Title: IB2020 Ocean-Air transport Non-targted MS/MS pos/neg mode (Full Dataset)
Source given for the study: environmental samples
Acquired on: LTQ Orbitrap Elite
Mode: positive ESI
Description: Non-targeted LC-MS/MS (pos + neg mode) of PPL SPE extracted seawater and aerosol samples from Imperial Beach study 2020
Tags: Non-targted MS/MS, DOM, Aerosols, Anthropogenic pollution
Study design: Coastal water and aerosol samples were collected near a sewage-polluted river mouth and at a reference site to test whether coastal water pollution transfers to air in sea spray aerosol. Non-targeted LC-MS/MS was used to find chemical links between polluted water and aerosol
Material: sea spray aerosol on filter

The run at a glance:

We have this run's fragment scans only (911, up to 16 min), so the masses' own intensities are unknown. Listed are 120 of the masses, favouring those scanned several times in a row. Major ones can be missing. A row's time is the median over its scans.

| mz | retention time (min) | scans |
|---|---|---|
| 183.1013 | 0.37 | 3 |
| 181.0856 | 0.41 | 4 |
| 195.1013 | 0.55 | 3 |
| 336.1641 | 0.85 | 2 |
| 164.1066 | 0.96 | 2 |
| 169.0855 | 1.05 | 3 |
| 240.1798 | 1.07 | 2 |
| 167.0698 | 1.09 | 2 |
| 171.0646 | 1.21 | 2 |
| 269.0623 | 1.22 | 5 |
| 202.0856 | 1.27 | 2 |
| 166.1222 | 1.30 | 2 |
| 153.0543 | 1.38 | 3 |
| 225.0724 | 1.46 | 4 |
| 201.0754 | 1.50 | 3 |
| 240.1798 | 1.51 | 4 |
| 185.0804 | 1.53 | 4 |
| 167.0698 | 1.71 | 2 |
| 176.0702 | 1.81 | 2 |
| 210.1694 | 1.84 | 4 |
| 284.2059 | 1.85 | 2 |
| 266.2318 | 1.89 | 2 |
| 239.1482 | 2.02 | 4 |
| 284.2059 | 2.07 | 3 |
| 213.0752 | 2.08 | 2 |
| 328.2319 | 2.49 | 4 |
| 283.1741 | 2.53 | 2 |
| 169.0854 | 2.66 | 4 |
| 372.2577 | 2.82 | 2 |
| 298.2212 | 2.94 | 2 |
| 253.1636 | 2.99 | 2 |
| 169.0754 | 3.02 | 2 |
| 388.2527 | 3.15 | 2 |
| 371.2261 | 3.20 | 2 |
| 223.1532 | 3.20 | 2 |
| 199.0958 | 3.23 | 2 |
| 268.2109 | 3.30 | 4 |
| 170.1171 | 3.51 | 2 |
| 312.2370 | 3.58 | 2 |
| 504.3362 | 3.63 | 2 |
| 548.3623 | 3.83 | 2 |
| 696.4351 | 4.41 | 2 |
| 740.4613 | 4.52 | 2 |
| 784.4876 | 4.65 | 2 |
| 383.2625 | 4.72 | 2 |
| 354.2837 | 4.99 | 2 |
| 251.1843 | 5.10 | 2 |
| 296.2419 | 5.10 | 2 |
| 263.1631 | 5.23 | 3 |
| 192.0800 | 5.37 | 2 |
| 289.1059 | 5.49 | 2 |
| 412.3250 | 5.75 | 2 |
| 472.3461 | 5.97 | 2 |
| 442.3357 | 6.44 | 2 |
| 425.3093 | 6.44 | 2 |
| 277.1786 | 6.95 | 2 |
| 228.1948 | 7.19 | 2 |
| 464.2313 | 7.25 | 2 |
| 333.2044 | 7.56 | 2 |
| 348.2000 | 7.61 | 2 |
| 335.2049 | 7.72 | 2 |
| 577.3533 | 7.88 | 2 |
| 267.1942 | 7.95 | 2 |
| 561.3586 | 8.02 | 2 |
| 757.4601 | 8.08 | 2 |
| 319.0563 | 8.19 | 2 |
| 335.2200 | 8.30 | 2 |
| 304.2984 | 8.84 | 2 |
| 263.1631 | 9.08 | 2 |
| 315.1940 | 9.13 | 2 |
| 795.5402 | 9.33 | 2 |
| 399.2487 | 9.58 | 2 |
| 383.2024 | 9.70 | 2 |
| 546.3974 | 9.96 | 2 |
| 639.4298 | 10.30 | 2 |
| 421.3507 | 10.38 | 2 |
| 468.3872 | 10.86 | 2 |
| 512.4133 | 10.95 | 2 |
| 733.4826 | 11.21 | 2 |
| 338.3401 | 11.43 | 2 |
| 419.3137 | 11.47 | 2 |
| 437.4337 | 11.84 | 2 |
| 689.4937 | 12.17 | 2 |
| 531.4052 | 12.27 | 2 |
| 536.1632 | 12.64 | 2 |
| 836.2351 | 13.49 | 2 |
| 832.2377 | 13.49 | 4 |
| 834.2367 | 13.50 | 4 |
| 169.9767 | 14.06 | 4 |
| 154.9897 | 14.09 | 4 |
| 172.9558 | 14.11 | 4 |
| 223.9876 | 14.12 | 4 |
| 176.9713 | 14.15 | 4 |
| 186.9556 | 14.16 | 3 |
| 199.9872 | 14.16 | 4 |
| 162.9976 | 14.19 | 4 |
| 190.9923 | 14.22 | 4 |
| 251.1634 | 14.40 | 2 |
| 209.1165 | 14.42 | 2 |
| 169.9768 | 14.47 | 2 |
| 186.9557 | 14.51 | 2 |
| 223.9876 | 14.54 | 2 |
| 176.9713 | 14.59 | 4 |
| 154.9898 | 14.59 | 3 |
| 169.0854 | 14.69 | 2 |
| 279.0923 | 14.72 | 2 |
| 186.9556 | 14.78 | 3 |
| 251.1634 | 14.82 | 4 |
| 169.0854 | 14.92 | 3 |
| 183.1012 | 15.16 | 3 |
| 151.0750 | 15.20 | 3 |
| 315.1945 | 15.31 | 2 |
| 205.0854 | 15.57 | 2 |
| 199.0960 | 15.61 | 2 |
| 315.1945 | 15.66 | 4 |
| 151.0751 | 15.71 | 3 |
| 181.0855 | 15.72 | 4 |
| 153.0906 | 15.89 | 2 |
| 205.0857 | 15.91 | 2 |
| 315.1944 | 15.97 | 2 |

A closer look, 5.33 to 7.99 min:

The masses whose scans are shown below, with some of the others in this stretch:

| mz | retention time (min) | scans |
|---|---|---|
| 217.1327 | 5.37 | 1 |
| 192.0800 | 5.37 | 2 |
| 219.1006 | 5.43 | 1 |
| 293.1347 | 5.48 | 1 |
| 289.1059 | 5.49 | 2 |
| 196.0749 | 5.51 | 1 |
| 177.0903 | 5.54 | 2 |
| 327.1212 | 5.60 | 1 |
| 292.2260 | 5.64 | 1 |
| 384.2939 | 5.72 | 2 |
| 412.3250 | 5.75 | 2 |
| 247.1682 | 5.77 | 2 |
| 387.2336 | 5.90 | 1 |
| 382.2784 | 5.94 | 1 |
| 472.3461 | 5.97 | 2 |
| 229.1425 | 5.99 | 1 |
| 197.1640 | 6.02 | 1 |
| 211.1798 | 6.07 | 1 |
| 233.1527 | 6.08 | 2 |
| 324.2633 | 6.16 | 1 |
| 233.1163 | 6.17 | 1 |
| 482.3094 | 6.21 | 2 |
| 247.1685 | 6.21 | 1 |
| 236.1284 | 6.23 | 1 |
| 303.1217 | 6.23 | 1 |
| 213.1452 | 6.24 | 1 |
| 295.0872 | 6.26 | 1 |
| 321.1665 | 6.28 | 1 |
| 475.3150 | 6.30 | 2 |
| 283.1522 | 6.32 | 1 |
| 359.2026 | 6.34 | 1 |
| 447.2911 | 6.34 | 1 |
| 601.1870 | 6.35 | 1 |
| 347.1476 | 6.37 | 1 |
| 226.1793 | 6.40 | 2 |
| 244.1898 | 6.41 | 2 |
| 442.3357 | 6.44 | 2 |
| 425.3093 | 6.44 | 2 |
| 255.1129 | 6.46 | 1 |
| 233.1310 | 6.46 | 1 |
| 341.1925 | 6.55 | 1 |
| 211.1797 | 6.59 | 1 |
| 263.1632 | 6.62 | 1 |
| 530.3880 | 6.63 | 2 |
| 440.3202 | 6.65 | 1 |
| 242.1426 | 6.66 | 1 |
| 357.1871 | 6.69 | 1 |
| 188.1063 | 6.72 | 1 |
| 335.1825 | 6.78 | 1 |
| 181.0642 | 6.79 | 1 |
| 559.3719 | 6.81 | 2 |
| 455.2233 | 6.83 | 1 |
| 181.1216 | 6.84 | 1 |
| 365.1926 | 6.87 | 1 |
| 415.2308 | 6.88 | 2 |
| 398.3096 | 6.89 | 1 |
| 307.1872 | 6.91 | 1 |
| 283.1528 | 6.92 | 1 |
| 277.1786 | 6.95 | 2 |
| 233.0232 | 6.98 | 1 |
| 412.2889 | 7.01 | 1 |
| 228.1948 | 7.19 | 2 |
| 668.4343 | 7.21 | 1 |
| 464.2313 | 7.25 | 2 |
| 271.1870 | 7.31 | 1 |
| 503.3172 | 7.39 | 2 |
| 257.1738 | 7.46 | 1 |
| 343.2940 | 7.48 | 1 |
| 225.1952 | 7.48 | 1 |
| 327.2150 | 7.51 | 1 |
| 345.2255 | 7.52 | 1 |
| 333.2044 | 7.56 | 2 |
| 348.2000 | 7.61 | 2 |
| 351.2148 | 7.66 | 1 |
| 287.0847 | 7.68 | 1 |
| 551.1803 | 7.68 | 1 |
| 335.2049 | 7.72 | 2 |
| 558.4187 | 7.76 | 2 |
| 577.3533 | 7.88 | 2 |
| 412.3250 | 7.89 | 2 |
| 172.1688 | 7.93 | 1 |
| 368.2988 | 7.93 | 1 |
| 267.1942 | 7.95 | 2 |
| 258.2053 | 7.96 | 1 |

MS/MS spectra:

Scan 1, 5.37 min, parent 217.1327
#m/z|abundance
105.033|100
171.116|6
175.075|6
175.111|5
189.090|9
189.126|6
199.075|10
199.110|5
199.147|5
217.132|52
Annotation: Ion C13H17N2O+, likely [M+H]+ of C13H16N2O; structure open. Likely class: Benzene and substituted derivatives.
Assigned peaks:
m/z 105.033 C7H5O+
m/z 175.111 C12H15O+
m/z 217.132 C13H17N2O+ precursor
Ranked candidates for C13H16N2O [M+H]+:
0.16 N-(3,4,5,6-tetrahydro-2H-azepin-7-yl)benzamide, O=C(NC1=NCCCCC1)c1ccccc1
0.05 N-(1-methylpiperidin-2-ylidene)benzamide, CN1CCCCC1=NC(=O)c1ccccc1
0.79 other

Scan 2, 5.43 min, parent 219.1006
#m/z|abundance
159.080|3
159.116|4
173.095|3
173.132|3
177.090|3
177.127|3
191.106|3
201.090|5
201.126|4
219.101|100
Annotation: Composition C13H15O3+; not identified further.
Assigned peaks:
m/z 159.080 C11H11O+
m/z 173.095 C12H13O+
m/z 177.090 C11H13O2+
m/z 191.106 C12H15O2+
m/z 201.090 C13H13O2+
m/z 219.101 C13H15O3+ precursor

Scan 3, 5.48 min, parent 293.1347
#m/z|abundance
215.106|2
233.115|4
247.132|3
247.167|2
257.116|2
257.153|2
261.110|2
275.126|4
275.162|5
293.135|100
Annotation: Composition C14H22NaO5+; not identified further. This ion alone may not settle the call.

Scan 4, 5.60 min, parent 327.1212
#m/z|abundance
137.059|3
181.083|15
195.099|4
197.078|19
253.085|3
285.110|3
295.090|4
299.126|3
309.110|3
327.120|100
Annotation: Tentative composition C19H19O5+.

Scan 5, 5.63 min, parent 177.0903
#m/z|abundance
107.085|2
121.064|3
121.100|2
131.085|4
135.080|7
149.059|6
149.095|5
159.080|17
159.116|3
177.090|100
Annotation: Composition C11H13O2+; not identified further.
Assigned peaks:
m/z 107.085 C8H11+
m/z 121.064 C8H9O+
m/z 121.100 C9H13+
m/z 131.085 C10H11+
m/z 135.080 C9H11O+
m/z 149.059 C9H9O2+
m/z 149.095 C10H13O+
m/z 159.080 C11H11O+
m/z 177.090 C11H13O2+ precursor

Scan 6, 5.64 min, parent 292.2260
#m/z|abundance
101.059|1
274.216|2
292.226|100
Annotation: Ion C18H30NO2+, likely [M+H]+ of C18H29NO2; structure open. This scan alone may not settle the call.
Assigned peaks:
m/z 101.059 C5H9O2+
m/z 274.216 C18H28NO+
m/z 292.226 C18H30NO2+ precursor

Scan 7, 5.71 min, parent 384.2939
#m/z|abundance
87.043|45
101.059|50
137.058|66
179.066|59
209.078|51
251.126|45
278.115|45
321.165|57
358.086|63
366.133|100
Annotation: Low-mass fragments fit 87.043 C4H7O2+.

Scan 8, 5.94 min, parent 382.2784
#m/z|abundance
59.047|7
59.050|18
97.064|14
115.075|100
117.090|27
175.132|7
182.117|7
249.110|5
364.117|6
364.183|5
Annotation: Tentative composition C18H40NO7+. This scan alone may not settle the call.
Assigned peaks:
m/z 59.050 C3H7O+
m/z 97.064 C6H9O+
m/z 115.075 C6H11O2+
m/z 117.090 C6H13O2+
m/z 175.132 C9H19O3+
m/z 182.117 C10H16NO2+

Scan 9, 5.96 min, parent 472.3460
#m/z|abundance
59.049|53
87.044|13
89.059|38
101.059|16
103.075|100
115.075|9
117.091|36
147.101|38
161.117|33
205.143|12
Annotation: Ion C22H50NO9+, likely [M+NH4]+ of C22H46O9; structure open.
Assigned peaks:
m/z 59.049 C3H7O+
m/z 87.044 C4H7O2+
m/z 89.059 C4H9O2+
m/z 101.059 C5H9O2+
m/z 103.075 C5H11O2+
m/z 115.075 C6H11O2+
m/z 117.091 C6H13O2+
m/z 147.101 C7H15O3+
m/z 161.117 C8H17O3+
m/z 205.143 C10H21O4+

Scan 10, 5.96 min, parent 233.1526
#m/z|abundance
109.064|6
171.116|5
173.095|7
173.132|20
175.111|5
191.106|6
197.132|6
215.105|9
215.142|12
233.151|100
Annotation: Precursor loses H2O to 215.142, 2 H2O to 197.132, C3H6 to 191.106, C2H4O2 to 173.132. Low-mass fragments fit 173.132 C13H17+, 171.116 C13H15+, 109.064 C7H9O+.

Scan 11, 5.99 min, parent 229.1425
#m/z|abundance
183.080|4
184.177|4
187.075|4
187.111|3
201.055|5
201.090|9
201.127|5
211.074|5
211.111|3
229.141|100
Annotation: Composition C12H21O4+; not identified further. This scan alone may not settle the call.

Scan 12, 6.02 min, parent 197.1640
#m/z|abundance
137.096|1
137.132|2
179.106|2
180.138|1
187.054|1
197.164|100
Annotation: Ion C11H21N2O+, likely [M+H]+ of C11H20N2O; structure open.
Assigned peaks:
m/z 137.096 C9H13O+
m/z 137.132 C10H17+
m/z 180.138 C11H18NO+
m/z 197.164 C11H21N2O+ precursor

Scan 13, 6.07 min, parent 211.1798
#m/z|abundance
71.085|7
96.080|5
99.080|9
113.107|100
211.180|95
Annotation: Ion C12H23N2O+, likely [M+H]+ of C12H22N2O; structure open.
Assigned peaks:
m/z 71.085 C5H11+
m/z 96.080 C6H10N+
m/z 99.080 C6H11O+
m/z 113.107 C6H13N2+
m/z 211.180 C12H23N2O+ precursor
Ranked candidates for C12H22N2O [M+H]+:
0.34 N-(5-cyanopentyl)hexanamide, CCCCCC(=O)NCCCCCC#N
0.04 CC(C)(C)CC(=O)N1CCC2CNCC21
0.04 N-(cyclohexylideneamino)hexanamide, CCCCCC(=O)NN=C1CCCCC1
0.58 other

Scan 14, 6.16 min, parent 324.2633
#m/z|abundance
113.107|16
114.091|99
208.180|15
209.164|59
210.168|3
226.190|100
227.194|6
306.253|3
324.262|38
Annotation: Ion C18H34N3O2+, likely [M+H]+ of C18H33N3O2; structure open.
Assigned peaks:
m/z 113.107 C6H13N2+
m/z 114.091 C6H12NO+
m/z 208.180 C12H22N3+
m/z 209.164 C12H21N2O+
m/z 226.190 C12H24N3O+
m/z 324.262 C18H34N3O2+ precursor
Ranked candidates for C18H33N3O2 [M+H]+:
0.10 CCCCCC(=O)NCCCCCC(=O)NCCCCCC#N (in silico)
0.90 other

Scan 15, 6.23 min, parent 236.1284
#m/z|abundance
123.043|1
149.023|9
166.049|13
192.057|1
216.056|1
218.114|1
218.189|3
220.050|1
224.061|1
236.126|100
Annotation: Ion C13H18NO3+, likely [M+H]+ of C13H17NO3; structure open.
Assigned peaks:
m/z 123.043 C7H7O2+
m/z 149.023 C8H5O3+
m/z 166.049 C8H8NO3+
m/z 236.126 C13H18NO3+ precursor
Ranked candidates for C13H17NO3 [M+H]+:
0.13 4-(2-methylbutylcarbamoyl)benzoic acid, CCC(C)CNC(=O)c1ccc(C(=O)O)cc1
0.04 N-(2-methylbutyl)-1,3-benzodioxole-5-carboxamide, CCC(C)CNC(=O)c1ccc2c(c1)OCO2
0.83 other

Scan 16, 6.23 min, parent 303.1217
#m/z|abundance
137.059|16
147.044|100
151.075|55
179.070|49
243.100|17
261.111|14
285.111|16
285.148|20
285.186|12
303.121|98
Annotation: Ion C17H19O5+, likely [M+H]+ of C17H18O5; structure open.
Assigned peaks:
m/z 137.059 C8H9O2+
m/z 147.044 C9H7O2+
m/z 151.075 C9H11O2+
m/z 179.070 C10H11O3+
m/z 243.100 C15H15O3+
m/z 261.111 C15H17O4+
m/z 285.111 C17H17O4+
m/z 303.121 C17H19O5+ precursor
Ranked candidates for C17H18O5 [M+H]+:
0.17 1,2-bis(4-hydroxy-3-methoxyphenyl)propan-1-one, COc1cc(C(=O)C(C)c2ccc(O)c(OC)c2)ccc1O
0.83 other

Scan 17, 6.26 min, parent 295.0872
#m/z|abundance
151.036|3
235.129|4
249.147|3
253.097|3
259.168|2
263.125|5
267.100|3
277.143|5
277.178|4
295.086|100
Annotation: Unassigned.

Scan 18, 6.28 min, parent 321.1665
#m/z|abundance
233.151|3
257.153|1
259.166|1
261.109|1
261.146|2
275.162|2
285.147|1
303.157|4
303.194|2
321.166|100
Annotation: Ion C16H26NaO5+, likely [M+Na]+ of C16H26O5; structure open.

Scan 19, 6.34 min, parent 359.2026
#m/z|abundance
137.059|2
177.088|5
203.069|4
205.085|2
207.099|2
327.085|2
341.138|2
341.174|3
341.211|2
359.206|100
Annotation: Low-mass fragments fit 137.059 C8H9O2+.

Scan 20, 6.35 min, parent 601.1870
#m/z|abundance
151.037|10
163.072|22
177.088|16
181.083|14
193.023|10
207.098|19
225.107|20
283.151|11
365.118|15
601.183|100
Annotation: Tentative composition C28H34NaO13+.

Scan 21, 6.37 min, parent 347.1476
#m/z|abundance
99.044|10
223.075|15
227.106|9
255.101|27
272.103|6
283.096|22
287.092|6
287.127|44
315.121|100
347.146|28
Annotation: Composition C19H23O6+; not identified further.
Assigned peaks:
m/z 99.044 C5H7O2+
m/z 227.106 C15H15O2+
m/z 255.101 C16H15O3+
m/z 283.096 C17H15O4+
m/z 287.127 C17H19O4+
m/z 315.121 C18H19O5+
m/z 347.146 C19H23O6+ precursor

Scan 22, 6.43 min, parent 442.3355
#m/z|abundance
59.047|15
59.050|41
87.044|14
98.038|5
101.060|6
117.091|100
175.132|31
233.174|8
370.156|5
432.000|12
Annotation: Likely PPG (7), CC(O)COC(C)COC(C)COC(C)COC(C)COC(C)COC(C)CO (C21H44O8, [M+NH4]+). This scan alone may not settle the call.
Assigned peaks:
m/z 59.050 C3H7O+
m/z 87.044 C4H7O2+
m/z 101.060 C5H9O2+
m/z 117.091 C6H13O2+
m/z 175.132 C9H19O3+
m/z 233.174 C12H25O4+
Ranked candidates for C21H44O8 [M+NH4]+:
0.81 PPG (7), CC(O)COC(C)COC(C)COC(C)COC(C)COC(C)COC(C)CO
0.19 other

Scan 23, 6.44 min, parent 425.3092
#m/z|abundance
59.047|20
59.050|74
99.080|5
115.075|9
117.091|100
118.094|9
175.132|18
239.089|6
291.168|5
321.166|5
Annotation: Comes out with scan 22, and the two masses fit one molecule, C21H44O8, as [M+NH4]+ there and [M+H]+ here. Likely PPG (7), CC(O)COC(C)COC(C)COC(C)COC(C)COC(C)COC(C)CO (C21H44O8, [M+H]+). This scan alone may not settle the call.
Assigned peaks:
m/z 59.050 C3H7O+
m/z 99.080 C6H11O+
m/z 115.075 C6H11O2+
m/z 117.091 C6H13O2+
m/z 175.132 C9H19O3+
Ranked candidates for C21H44O8 [M+H]+:
0.76 PPG (7), CC(O)COC(C)COC(C)COC(C)COC(C)COC(C)COC(C)CO
0.09 CC(O)COCC(C)OCC(C)OCC(C)OCC(C)OCC(C)OCC(C)O
0.15 other

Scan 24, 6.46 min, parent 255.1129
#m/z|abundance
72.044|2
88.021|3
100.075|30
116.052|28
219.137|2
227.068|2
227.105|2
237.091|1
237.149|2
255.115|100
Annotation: Low-mass fragments fit 100.075 C5H10NO+, 72.044 C3H6NO+.

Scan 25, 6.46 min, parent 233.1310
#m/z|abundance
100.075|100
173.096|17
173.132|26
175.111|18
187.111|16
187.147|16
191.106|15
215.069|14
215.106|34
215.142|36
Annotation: Tentative composition C18H17+. Possibly formed in the source.

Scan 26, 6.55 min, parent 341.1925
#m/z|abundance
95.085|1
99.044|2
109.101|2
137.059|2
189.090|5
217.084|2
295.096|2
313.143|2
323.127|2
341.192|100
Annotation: Low-mass fragments fit 137.059 C8H9O2+, 109.101 C8H13+, 99.044 C5H7O2+, 95.085 C7H11+.

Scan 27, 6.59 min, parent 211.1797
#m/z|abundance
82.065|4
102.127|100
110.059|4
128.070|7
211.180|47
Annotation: Ion C12H23N2O+, likely [M+H]+ of C12H22N2O; structure open.
Assigned peaks:
m/z 102.127 C6H16N+
m/z 211.180 C12H23N2O+ precursor
Ranked candidates for C12H22N2O [M+H]+:
0.20 CCCCCCNC(=O)CCCCC#N (in silico)
0.80 other

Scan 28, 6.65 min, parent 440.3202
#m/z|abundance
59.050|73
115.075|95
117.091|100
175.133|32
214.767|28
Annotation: Tentative composition C21H46NO8+.
Assigned peaks:
m/z 59.050 C3H7O+
m/z 115.075 C6H11O2+
m/z 117.091 C6H13O2+
m/z 175.133 C9H19O3+

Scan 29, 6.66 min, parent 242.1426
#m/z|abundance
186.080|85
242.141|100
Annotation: Best structure, with high confidence: Terbutryn, CCNc1nc(NC(C)(C)C)nc(SC)n1 (C10H19N5S, [M+H]+). Likely class: Triazines.
Assigned peaks:
m/z 186.080 C6H12N5S+ (*Nc1nc(NCC)nc(SC)n1)
m/z 242.141 C10H20N5S+ precursor
Ranked candidates for C10H19N5S [M+H]+:
0.94 Terbutryn, CCNc1nc(NC(C)(C)C)nc(SC)n1
0.06 other

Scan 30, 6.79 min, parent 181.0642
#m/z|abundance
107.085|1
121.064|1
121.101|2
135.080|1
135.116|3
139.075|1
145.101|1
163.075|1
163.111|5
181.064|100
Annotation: Low-mass fragments fit 107.085 C8H11+.

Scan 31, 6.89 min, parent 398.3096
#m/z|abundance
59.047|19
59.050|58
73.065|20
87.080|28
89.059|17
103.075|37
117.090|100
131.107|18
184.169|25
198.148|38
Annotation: Composition C19H44NO7+; not identified further.
Assigned peaks:
m/z 59.050 C3H7O+
m/z 73.065 C4H9O+
m/z 87.080 C5H11O+
m/z 89.059 C4H9O2+
m/z 103.075 C5H11O2+
m/z 117.090 C6H13O2+
m/z 131.107 C7H15O2+
m/z 184.169 C11H22NO+
m/z 198.148 C11H20NO2+

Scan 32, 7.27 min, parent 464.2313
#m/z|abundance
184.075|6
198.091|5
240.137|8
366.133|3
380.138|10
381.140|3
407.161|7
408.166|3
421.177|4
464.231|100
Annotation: Candidate ion formulas, none certain: C30H30N3O2+, score 0.56. Top candidate: [M+H]+ of C30H29N3O2. Assuming C30H30N3O2+: peaks explained: 380.138 C24H18N3O2+, 240.137 C16H18NO+, 198.091 C13H12NO+, 184.075 C12H10NO+.

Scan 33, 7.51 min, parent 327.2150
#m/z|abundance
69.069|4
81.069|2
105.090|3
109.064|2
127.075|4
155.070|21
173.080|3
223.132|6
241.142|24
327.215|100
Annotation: Tentative composition C18H31O5+.
Assigned peaks:
m/z 69.069 C5H9+
m/z 81.069 C6H9+
m/z 105.090 C5H13O2+
m/z 109.064 C7H9O+
m/z 127.075 C7H11O2+
m/z 155.070 C8H11O3+
m/z 173.080 C8H13O4+
m/z 223.132 C13H19O3+
m/z 241.142 C13H21O4+
m/z 327.215 C18H31O5+ precursor

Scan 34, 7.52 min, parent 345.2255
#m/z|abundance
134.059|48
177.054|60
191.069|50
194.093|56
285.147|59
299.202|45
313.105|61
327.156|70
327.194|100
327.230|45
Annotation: Tentative composition C18H33O6+. This ion alone may not settle the call.

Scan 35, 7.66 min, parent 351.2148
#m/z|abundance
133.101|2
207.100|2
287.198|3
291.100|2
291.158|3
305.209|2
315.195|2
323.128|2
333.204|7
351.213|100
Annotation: Composition C20H31O5+; not identified further.
Assigned peaks:
m/z 133.101 C10H13+
m/z 291.158 C17H23O4+
m/z 305.209 C19H29O3+
m/z 315.195 C20H27O3+
m/z 333.204 C20H29O4+
m/z 351.213 C20H31O5+ precursor

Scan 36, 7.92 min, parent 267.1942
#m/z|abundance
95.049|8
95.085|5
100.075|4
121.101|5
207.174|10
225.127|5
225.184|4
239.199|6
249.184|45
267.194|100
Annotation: Composition C16H27O3+; not identified further.
Assigned peaks:
m/z 95.049 C6H7O+
m/z 95.085 C7H11+
m/z 121.101 C9H13+
m/z 207.174 C14H23O+
m/z 225.184 C14H25O2+
m/z 239.199 C15H27O2+
m/z 249.184 C16H25O2+
m/z 267.194 C16H27O3+ precursor

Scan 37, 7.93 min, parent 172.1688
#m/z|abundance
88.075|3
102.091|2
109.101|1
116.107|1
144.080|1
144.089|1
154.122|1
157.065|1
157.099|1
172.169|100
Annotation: Ion C10H22NO+, likely [M+H]+ of C10H21NO; structure open.
Assigned peaks:
m/z 88.075 C4H10NO+
m/z 102.091 C5H12NO+
m/z 109.101 C8H13+
m/z 116.107 C6H14NO+
m/z 172.169 C10H22NO+ precursor
Ranked candidates for C10H21NO [M+H]+:
0.13 Decanamide, CCCCCCCCCC(N)=O
0.87 other

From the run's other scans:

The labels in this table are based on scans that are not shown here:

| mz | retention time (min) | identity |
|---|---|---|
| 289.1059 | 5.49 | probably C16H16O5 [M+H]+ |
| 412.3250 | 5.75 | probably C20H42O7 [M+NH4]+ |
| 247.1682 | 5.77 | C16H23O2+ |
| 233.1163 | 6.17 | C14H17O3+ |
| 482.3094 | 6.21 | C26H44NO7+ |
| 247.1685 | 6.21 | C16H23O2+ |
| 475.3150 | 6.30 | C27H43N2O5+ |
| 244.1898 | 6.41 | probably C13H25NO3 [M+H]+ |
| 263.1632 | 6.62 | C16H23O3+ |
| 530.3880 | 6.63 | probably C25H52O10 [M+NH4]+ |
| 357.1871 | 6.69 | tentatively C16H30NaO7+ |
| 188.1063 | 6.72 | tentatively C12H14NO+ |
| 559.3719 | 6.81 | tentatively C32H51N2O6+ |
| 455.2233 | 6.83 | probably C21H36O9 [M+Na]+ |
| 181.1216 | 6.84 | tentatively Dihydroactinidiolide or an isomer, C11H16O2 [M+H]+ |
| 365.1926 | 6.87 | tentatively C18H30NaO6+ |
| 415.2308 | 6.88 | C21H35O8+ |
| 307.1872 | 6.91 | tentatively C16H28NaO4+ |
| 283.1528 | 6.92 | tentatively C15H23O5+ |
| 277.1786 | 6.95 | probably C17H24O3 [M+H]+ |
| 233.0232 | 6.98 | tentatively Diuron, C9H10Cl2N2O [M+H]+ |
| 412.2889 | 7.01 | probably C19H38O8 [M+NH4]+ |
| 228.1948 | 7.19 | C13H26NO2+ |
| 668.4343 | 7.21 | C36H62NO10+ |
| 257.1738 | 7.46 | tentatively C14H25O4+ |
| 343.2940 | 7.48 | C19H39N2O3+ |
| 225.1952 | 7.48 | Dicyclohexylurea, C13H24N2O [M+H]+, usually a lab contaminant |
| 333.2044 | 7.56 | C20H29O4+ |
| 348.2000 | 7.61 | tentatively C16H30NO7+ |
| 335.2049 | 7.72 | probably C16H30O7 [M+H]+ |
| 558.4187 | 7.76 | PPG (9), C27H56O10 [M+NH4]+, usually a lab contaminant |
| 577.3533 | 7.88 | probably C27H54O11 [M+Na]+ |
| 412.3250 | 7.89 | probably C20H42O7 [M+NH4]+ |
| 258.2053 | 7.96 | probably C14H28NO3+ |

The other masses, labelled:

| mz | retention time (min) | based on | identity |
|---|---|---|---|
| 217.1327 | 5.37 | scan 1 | probably C13H16N2O [M+H]+ |
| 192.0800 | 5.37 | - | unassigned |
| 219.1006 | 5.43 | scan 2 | C13H15O3+ |
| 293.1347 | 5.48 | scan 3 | probably C14H22NaO5+ |
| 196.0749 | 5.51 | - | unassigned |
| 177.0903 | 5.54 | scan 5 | C11H13O2+ |
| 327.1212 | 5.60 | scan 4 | tentatively C19H19O5+ |
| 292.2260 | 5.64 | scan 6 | probably C18H29NO2 [M+H]+ |
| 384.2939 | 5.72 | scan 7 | unassigned |
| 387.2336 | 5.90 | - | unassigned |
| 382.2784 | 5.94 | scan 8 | tentatively C18H40NO7+ |
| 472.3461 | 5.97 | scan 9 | probably C22H46O9 [M+NH4]+ |
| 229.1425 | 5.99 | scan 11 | probably C12H21O4+ |
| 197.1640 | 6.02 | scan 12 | probably C11H20N2O [M+H]+ |
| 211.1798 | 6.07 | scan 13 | probably C12H22N2O [M+H]+ |
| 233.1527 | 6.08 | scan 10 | unassigned |
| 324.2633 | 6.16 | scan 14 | probably C18H33N3O2 [M+H]+ |
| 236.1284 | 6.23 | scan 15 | probably C13H17NO3 [M+H]+ |
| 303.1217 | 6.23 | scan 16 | probably C17H18O5 [M+H]+ |
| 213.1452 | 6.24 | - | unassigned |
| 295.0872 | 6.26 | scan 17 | unassigned |
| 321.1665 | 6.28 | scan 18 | probably C16H26O5 [M+Na]+ |
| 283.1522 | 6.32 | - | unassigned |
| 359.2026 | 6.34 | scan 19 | unassigned |
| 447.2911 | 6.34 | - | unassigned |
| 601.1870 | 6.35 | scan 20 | tentatively C28H34NaO13+ |
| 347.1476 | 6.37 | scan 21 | C19H23O6+ |
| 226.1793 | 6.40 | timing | probably [M+H-H2O]+ of the molecule that gives 244.1898 (C13H25NO3) |
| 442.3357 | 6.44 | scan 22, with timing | probably [M+NH4]+ of the molecule that gives 425.3093 (likely PPG (7)), usually a lab contaminant |
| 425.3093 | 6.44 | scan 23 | likely PPG (7), C21H44O8 [M+H]+, usually a lab contaminant |
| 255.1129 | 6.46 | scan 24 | unassigned |
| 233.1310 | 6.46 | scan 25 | tentatively C18H17+ |
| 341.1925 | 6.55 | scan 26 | unassigned |
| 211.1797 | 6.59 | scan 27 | probably C12H22N2O [M+H]+ |
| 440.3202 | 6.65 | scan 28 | tentatively C21H46NO8+ |
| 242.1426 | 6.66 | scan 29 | Terbutryn, C10H19N5S [M+H]+ |
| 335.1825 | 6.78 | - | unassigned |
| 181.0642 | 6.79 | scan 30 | unassigned |
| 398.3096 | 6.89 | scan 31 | C19H44NO7+ |
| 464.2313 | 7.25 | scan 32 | unassigned |
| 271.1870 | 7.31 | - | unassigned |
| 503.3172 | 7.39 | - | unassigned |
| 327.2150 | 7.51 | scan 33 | tentatively C18H31O5+ |
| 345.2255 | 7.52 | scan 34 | tentatively C18H33O6+ |
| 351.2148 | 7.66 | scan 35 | C20H31O5+ |
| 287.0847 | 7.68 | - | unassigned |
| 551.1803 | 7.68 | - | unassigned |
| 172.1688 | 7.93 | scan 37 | probably C10H21NO [M+H]+ |
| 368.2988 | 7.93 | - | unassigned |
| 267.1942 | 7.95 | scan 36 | C16H27O3+ |

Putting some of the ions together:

- At 6.41 min, 2 masses probably come from one molecule, C13H25NO3: 244.1898 [M+H]+ and 226.1793 [M+H-H2O]+.
- At 6.44 min, 2 masses probably come from one molecule, likely PPG (7) (C21H44O8), usually a lab contaminant: 425.3093 [M+H]+ and 442.3357 [M+NH4]+.